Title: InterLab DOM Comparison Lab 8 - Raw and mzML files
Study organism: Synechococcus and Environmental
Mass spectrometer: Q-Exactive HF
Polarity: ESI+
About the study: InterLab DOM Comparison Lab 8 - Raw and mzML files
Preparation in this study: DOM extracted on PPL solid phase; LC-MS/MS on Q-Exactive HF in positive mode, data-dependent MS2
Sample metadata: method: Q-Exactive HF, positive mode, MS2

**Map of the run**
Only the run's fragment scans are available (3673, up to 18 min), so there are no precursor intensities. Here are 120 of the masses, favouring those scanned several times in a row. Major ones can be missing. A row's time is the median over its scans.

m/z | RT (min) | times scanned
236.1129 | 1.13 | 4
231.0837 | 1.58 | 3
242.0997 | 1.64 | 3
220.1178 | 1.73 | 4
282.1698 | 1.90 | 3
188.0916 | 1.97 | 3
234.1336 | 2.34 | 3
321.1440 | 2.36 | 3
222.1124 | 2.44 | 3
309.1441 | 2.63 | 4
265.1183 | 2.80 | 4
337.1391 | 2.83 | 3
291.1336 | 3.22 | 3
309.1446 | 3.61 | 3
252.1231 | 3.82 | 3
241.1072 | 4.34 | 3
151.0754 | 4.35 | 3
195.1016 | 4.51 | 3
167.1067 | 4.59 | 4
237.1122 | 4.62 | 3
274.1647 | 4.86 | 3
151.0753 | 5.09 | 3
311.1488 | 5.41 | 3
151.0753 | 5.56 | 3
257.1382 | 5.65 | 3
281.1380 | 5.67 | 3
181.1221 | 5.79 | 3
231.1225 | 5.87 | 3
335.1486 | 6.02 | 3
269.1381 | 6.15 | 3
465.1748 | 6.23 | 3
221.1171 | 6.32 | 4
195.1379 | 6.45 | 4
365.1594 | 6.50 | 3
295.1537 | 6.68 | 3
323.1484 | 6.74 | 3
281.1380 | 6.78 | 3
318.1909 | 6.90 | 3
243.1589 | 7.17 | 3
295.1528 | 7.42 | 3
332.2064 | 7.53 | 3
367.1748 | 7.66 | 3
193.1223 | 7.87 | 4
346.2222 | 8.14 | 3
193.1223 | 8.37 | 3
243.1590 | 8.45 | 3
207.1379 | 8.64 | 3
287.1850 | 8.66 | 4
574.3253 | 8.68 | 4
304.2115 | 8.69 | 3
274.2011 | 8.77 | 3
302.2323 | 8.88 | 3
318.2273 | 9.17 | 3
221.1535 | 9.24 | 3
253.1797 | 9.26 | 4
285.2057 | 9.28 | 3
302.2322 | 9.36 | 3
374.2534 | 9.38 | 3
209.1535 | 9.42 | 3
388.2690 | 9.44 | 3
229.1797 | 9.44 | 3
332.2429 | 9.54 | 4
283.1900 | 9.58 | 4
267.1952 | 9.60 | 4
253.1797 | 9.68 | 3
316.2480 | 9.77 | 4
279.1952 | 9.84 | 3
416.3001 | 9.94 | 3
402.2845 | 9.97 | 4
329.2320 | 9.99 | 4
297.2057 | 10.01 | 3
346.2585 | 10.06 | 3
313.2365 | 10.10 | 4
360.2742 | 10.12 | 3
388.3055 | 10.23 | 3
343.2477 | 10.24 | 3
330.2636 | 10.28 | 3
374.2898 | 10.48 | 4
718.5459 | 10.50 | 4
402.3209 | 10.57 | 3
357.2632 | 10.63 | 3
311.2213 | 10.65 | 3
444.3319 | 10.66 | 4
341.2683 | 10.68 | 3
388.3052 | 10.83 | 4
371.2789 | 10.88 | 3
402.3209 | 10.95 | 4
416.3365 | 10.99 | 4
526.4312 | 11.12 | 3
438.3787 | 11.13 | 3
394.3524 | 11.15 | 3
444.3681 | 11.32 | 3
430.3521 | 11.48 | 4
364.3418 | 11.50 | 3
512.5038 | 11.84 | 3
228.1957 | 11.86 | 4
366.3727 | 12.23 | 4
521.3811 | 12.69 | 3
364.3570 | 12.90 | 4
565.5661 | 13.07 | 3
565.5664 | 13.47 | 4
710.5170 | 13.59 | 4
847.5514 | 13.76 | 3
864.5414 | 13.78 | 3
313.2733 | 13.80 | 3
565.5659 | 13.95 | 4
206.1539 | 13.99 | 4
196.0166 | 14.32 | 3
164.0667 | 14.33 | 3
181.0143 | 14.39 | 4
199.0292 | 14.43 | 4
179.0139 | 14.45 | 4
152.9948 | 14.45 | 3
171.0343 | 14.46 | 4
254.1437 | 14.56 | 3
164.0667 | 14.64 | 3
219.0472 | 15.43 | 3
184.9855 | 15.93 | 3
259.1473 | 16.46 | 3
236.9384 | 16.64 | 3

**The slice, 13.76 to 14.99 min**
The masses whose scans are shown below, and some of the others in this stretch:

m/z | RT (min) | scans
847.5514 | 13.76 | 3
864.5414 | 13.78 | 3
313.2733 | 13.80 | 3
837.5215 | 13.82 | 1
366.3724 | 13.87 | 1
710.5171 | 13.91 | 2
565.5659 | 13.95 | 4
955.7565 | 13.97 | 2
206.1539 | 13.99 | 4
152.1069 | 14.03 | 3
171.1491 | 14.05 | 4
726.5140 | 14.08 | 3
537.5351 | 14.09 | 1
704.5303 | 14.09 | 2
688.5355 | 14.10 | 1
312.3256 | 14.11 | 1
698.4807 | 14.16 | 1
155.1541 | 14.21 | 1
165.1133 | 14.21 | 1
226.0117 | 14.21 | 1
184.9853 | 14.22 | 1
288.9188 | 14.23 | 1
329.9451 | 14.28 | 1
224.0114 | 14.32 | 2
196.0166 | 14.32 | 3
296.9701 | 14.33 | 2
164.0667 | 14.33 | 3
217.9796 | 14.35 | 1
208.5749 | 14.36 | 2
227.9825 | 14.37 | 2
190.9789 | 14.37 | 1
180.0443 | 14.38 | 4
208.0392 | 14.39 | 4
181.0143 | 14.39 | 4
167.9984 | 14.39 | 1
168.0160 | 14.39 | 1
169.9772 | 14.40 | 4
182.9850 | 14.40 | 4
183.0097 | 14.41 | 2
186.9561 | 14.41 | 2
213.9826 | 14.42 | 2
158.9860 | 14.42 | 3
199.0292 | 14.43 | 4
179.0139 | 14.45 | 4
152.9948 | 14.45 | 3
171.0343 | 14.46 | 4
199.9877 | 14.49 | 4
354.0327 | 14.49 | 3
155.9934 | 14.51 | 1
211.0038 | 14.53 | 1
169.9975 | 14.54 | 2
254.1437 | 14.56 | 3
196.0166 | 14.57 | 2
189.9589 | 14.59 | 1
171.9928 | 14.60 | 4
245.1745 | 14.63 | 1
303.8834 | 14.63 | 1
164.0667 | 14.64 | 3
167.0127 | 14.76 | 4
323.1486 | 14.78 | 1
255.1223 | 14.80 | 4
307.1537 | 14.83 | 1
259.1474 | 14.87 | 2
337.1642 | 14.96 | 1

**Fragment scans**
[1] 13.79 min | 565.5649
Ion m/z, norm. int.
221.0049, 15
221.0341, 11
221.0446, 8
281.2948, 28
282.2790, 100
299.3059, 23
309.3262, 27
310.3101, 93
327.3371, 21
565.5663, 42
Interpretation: Likely N-[2-(hexadecanoylamino)ethyl]octadecanamide, CCCCCCCCCCCCCCCCCC(=O)NCCNC(=O)CCCCCCCCCCCCCCC or a close isomer (C36H72N2O2, [M+H]+). Estimated probability 0.72.
Assigned peaks: 281.2948 C18H37N2+; 282.2790 C18H36NO+; 299.3059 C18H39N2O+; 309.3262 C20H41N2+; 310.3101 C20H40NO+; 327.3371 C20H43N2O+; 565.5663 precursor

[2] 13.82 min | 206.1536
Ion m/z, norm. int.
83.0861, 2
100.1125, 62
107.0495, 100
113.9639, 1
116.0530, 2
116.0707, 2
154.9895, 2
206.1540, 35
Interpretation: C13H20NO+; most likely C13H19NO as [M+H]+. No structure assigned. Estimated probability 0.98. Likely class: Phenols.
Assigned peaks: 100.1125 C6H14N+; 107.0495 C7H7O+; 206.1540 precursor
Chance of each structure for C13H19NO [M+H]+: 2-[(cyclohexylamino)methyl]phenol, Oc1ccccc1CNC1CCCCC1 (46%); not listed (54%)

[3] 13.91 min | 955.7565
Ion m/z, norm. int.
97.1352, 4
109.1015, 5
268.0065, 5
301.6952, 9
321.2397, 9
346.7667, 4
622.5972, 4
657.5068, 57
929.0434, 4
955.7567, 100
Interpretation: C57H104NaO9+; most likely C57H104O9 as [M+Na]+. No structure assigned. Estimated probability 0.93. Likely class: Glycerolipids.
Assigned peaks: 109.1015 C8H13+; 321.2397 C18H34NaO3+; 657.5068 C39H70NaO6+; 955.7567 precursor

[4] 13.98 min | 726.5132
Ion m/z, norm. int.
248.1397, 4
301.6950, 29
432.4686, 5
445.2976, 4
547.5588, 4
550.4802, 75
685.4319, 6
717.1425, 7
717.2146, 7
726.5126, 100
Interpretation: Ion formula probably C38H73NNaO10+. A better scan would help confirm this. Estimated probability 0.65.
Assigned peaks: 550.4802 C32H65NNaO4+; 726.5126 precursor
Chance of each structure for C38H73NO10 [M+Na]+: Alpha-Galactouronosylceramide II, CCCCCCCCCCCCCCCC(O)C(COC1OC(C(=O)O)C(O)C(O)C1O)NC(=O)C(O)CCCCCCCCCCCC (17%); not listed (83%)

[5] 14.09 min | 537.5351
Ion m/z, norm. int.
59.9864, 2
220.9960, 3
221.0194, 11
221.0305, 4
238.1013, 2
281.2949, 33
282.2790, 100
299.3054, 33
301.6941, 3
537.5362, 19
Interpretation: Tentatively N-[2-(hexadecanoylamino)ethyl]hexadecanamide, CCCCCCCCCCCCCCCC(=O)NCCNC(=O)CCCCCCCCCCCCCCC or a related isomer (C34H68N2O2, [M+H]+). Estimated probability 0.69. Likely class: Fatty Acyls. A better scan would help confirm this.
Assigned peaks: 281.2949 C18H37N2+; 282.2790 C18H36NO+; 299.3054 C18H39N2O+; 537.5362 precursor

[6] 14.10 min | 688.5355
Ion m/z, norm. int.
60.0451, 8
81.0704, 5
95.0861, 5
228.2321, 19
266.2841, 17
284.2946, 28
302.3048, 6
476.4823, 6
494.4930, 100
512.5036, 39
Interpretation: Tentatively alpha-glucuronyl ceramide, CCCCCCCCCCCCCCCC(O)C(COC1OC(C(=O)O)C(O)C(O)C1O)NC(=O)CCCCCCCCCCCCC or a related isomer (C38H73NO9, [M+H]+). Estimated probability 0.59. Likely class: Sphingolipids.
Assigned peaks: 60.0451 C2H6NO+; 81.0704 C6H9+; 95.0861 C7H11+; 228.2321 C14H30NO+; 266.2841 C18H36N+; 284.2946 C18H38NO+; 476.4823 C32H62NO+; 494.4930 C32H64NO2+; 512.5036 C32H66NO3+

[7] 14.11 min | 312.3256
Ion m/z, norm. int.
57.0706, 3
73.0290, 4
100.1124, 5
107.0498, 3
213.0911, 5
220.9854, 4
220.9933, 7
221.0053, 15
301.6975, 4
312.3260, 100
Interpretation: Ion formula probably C20H42NO+. A better scan would help confirm this.

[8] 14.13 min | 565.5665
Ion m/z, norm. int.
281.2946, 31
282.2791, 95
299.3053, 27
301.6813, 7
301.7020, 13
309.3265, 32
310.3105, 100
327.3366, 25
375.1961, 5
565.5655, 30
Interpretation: Likely N-[2-(hexadecanoylamino)ethyl]octadecanamide, CCCCCCCCCCCCCCCCCC(=O)NCCNC(=O)CCCCCCCCCCCCCCC or a close isomer (C36H72N2O2, [M+H]+). Estimated probability 0.72.
Assigned peaks: 282.2791 C18H36NO+; 309.3265 C20H41N2+; 310.3105 C20H40NO+; 327.3366 C20H43N2O+; 565.5655 precursor

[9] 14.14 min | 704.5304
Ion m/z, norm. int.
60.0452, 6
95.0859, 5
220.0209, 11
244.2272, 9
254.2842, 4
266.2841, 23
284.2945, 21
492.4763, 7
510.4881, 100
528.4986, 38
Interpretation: Tentatively Alpha-Galactouronosylceramide II, CCCCCCCCCCCCCCCC(O)C(COC1OC(C(=O)O)C(O)C(O)C1O)NC(=O)C(O)CCCCCCCCCCCC or a related isomer (C38H73NO10, [M+H]+). Estimated probability 0.69. Likely class: Sphingolipids.
Assigned peaks: 60.0452 C2H6NO+; 95.0859 C7H11+; 220.0209 C7H8O8+•; 244.2272 C14H30NO2+; 266.2841 C18H36N+; 284.2945 C18H38NO+; 510.4881 C32H64NO3+; 528.4986 C32H66NO4+

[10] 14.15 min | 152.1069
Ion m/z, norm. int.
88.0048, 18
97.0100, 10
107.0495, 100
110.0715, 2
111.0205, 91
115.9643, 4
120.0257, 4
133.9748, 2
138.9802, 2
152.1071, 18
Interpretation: Ion formula probably C9H14NO+. Some main peaks are unassigned, so the spectrum may be mixed.

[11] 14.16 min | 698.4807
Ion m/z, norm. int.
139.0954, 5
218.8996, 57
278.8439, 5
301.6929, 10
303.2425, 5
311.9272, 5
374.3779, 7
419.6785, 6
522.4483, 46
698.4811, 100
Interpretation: Ion formula C36H69NNaO10+; adduct and structure open. Another ion of the same compound would help confirm this.

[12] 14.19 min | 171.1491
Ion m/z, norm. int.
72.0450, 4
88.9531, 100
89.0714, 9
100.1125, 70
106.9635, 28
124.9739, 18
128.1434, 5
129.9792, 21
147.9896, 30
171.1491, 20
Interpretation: Ion formula C9H19N2O+; adduct and structure open. A better scan would help confirm this. Some main peaks are unassigned, so the spectrum may be mixed.

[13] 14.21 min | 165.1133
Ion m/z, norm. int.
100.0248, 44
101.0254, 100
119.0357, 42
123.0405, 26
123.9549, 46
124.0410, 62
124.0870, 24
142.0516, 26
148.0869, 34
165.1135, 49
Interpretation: Ion formula probably C8H13N4+. The call may need more than this one scan. Some main peaks are unassigned, so the spectrum may be mixed.

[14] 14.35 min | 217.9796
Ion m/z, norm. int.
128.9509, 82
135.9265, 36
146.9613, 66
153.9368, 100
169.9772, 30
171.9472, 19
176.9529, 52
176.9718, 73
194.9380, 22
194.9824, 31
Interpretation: Reads as inorganic or metal-containing ion. Estimated probability 0.80.

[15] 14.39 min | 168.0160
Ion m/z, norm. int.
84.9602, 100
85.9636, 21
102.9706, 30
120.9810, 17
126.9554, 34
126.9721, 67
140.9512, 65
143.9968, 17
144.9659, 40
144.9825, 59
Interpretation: Reads as inorganic or metal-containing ion. Estimated probability 0.80.

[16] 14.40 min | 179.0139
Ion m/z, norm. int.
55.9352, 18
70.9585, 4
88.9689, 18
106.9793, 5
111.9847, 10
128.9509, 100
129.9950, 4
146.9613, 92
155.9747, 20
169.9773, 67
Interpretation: Reads as inorganic or metal-containing ion. Estimated probability 0.80.

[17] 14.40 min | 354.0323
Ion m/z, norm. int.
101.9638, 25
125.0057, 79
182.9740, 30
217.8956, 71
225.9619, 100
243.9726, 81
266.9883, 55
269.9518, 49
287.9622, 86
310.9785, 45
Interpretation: Reads as inorganic or metal-containing ion. Estimated probability 0.80.

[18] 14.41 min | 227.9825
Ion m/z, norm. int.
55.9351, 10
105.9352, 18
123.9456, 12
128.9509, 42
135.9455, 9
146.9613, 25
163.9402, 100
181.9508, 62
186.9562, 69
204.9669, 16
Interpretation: Reads as inorganic or metal-containing ion. Estimated probability 0.80.

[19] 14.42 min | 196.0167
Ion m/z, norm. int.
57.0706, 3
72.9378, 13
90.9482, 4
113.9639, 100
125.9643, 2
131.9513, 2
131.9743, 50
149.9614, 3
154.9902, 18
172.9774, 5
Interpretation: Reads as inorganic or metal-containing ion. Estimated probability 0.80.

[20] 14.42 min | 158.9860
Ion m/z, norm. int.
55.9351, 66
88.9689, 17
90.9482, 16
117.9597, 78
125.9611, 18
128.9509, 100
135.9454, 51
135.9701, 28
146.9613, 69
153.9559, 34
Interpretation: Reads as inorganic or metal-containing ion. Estimated probability 0.80.

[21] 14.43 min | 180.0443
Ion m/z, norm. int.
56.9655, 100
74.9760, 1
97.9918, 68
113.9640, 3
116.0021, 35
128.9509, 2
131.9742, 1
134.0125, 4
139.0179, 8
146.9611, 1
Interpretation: Reads as calcium adduct ion (CaC6H10N3O+). Estimated probability 0.94.

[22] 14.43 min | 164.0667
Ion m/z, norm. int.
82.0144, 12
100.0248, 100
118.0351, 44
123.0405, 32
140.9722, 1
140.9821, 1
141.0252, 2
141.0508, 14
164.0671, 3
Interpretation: Reads as magnesium adduct ion (MgC6H10N3O+). Estimated probability 0.56.

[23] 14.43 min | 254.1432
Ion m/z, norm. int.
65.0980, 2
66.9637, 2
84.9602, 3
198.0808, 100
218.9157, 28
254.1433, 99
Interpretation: Likely Irgarol, CSc1nc(NC2CC2)nc(NC(C)(C)C)n1 (C11H19N5S, [M+H]+). Estimated probability 0.89. Likely class: Triazines.
Assigned peaks: 198.0808 C7H12N5S+ (piece *Nc1nc(NC2CC2)nc(SC)n1); 254.1433 precursor
Chance of each structure for C11H19N5S [M+H]+: Irgarol, CSc1nc(NC2CC2)nc(NC(C)(C)C)n1 (89%); not listed (11%)

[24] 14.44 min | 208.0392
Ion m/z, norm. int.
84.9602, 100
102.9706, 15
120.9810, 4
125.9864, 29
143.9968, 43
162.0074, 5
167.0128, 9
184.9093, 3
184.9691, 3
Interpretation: Reads as calcium adduct ion (CaC7H10N3O2+). Estimated probability 0.80.

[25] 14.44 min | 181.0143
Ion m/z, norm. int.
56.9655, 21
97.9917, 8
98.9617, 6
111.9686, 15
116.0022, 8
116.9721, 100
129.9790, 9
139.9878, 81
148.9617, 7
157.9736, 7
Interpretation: Reads as inorganic or metal-containing ion. Estimated probability 0.80.

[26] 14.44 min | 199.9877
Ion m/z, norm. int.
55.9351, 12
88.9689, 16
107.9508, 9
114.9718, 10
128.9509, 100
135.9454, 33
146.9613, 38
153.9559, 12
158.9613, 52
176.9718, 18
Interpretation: Reads as inorganic or metal-containing ion. Estimated probability 0.80.

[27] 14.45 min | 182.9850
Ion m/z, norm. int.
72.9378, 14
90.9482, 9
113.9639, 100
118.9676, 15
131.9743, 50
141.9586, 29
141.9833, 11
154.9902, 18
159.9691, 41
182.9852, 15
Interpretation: Reads as inorganic or metal-containing ion. Estimated probability 0.80.

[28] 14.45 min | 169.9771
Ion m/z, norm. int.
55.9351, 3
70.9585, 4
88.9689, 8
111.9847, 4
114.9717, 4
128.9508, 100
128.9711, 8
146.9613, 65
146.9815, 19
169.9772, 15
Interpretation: Reads as inorganic or metal-containing ion. Estimated probability 0.80.

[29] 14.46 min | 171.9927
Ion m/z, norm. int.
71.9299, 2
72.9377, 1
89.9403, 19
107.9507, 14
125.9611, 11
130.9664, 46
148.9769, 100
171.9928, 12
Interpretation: Reads as inorganic or metal-containing ion. Estimated probability 0.80.

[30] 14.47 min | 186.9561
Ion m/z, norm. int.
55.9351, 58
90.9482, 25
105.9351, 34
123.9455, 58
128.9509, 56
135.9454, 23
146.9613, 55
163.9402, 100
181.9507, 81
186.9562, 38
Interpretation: Reads as inorganic or metal-containing ion. Estimated probability 0.80.

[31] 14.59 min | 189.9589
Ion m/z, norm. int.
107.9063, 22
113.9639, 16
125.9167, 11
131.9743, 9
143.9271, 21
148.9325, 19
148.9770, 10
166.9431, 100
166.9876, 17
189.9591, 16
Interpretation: Reads as inorganic or metal-containing ion. Estimated probability 0.80.

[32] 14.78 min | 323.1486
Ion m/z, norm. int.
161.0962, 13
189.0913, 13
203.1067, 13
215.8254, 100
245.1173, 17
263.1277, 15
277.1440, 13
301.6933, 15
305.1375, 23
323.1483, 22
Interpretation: C17H23O6+; most likely C17H22O6 as [M+H]+. No structure assigned. Estimated probability 0.96.
Assigned peaks: 161.0962 C11H13O+; 189.0913 C12H13O2+; 203.1067 C13H15O2+; 245.1173 C15H17O3+; 263.1277 C15H19O4+; 277.1440 C16H21O4+; 323.1483 precursor

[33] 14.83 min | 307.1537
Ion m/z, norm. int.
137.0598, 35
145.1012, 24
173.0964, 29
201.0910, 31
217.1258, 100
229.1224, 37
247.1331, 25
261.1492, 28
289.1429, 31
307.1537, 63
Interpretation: C17H23O5+; most likely C17H22O5 as [M+H]+. No structure assigned. Estimated probability 0.78.
Assigned peaks: 137.0598 C8H9O2+; 145.1012 C11H13+; 173.0964 C12H13O+; 201.0910 C13H13O2+; 229.1224 C15H17O2+; 247.1331 C15H19O3+; 261.1492 C16H21O3+; 307.1537 precursor

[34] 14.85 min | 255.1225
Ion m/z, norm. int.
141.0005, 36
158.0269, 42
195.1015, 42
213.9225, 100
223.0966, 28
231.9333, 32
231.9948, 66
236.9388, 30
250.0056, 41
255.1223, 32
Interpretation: Ion formula probably C13H19O5+. The call may need more than this one scan.

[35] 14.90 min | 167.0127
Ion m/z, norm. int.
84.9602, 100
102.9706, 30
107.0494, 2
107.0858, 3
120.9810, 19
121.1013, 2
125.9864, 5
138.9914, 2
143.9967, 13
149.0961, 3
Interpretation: Reads as inorganic or metal-containing ion. Estimated probability 0.80.

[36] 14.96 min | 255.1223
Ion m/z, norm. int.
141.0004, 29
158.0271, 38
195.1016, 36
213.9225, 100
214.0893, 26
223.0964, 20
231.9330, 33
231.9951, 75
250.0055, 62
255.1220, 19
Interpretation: Ion formula probably C13H19O5+. The call may need more than this one scan. Some main peaks are unassigned, so the spectrum may be mixed.

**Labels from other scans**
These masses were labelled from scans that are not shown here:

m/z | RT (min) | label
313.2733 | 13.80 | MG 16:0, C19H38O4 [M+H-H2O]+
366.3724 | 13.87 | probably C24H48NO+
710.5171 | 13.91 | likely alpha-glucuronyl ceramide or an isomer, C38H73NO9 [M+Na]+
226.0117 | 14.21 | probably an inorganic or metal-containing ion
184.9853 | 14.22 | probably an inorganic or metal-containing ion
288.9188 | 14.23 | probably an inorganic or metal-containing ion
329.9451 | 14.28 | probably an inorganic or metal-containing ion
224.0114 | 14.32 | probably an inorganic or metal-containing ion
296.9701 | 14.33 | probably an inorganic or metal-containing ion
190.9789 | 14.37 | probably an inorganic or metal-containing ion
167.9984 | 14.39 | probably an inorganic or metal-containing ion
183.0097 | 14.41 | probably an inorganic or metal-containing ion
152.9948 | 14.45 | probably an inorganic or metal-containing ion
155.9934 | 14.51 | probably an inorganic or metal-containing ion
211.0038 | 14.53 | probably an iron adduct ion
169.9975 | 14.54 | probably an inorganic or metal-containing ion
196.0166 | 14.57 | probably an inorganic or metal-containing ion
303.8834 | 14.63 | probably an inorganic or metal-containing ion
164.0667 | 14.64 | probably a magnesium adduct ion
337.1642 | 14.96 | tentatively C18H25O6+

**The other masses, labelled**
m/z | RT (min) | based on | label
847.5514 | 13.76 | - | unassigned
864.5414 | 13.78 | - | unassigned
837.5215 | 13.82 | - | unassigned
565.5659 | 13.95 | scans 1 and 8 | likely N-[2-(hexadecanoylamino)ethyl]octadecanamide or an isomer, C36H72N2O2 [M+H]+, usually a lab contaminant
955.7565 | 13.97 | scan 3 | probably C57H104O9 [M+Na]+
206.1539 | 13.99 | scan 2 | probably C13H19NO [M+H]+
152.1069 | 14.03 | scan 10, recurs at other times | tentatively C9H14NO+ (the spectrum may be mixed) (perhaps background, or a peak's tail)
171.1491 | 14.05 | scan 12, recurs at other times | probably C9H19N2O+ (the spectrum may be mixed) (perhaps background, or a peak's tail)
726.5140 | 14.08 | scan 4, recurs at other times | tentatively C38H73NNaO10+ (perhaps background, or a peak's tail)
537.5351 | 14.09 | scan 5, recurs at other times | tentatively N-[2-(hexadecanoylamino)ethyl]hexadecanamide or an isomer, C34H68N2O2 [M+H]+, usually a lab contaminant (perhaps background, or a peak's tail)
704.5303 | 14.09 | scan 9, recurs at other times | tentatively Alpha-Galactouronosylceramide II or an isomer, C38H73NO10 [M+H]+ (perhaps background, or a peak's tail)
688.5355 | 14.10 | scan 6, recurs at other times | tentatively alpha-glucuronyl ceramide or an isomer, C38H73NO9 [M+H]+ (perhaps background, or a peak's tail)
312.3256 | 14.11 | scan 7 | tentatively C20H42NO+
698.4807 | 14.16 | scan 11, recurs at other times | probably C36H69NNaO10+ (perhaps background, or a peak's tail)
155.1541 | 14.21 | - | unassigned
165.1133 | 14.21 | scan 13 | tentatively C8H13N4+ (the spectrum may be mixed)
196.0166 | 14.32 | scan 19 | probably an inorganic or metal-containing ion
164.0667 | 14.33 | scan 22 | probably a magnesium adduct ion
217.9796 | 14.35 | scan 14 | probably an inorganic or metal-containing ion
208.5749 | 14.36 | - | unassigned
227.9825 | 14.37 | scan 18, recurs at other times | probably an inorganic or metal-containing ion (perhaps background, or a peak's tail)
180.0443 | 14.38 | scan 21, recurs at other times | probably a calcium adduct ion (perhaps background, or a peak's tail)
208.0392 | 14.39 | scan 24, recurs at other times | probably a calcium adduct ion (perhaps background, or a peak's tail)
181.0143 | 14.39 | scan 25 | probably an inorganic or metal-containing ion
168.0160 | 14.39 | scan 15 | probably an inorganic or metal-containing ion
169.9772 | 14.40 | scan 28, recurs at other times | probably an inorganic or metal-containing ion (perhaps background, or a peak's tail)
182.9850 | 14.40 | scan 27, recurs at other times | probably an inorganic or metal-containing ion (perhaps background, or a peak's tail)
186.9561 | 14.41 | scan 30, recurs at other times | probably an inorganic or metal-containing ion (perhaps background, or a peak's tail)
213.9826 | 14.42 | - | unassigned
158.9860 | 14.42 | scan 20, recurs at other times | probably an inorganic or metal-containing ion (perhaps background, or a peak's tail)
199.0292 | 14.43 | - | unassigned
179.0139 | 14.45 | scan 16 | probably an inorganic or metal-containing ion
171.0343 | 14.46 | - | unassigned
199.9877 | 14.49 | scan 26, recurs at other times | probably an inorganic or metal-containing ion (perhaps background, or a peak's tail)
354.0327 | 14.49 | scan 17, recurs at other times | probably an inorganic or metal-containing ion (perhaps background, or a peak's tail)
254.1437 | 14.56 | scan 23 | likely Irgarol, C11H19N5S [M+H]+
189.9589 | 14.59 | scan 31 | probably an inorganic or metal-containing ion
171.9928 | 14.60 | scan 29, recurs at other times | probably an inorganic or metal-containing ion (perhaps background, or a peak's tail)
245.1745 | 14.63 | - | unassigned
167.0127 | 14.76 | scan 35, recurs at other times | probably an inorganic or metal-containing ion (perhaps background, or a peak's tail)
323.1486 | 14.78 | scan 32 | probably C17H22O6 [M+H]+
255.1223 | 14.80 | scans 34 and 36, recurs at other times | tentatively C13H19O5+ (perhaps background, or a peak's tail)
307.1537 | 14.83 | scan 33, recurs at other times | probably C17H22O5 [M+H]+ (perhaps background, or a peak's tail)
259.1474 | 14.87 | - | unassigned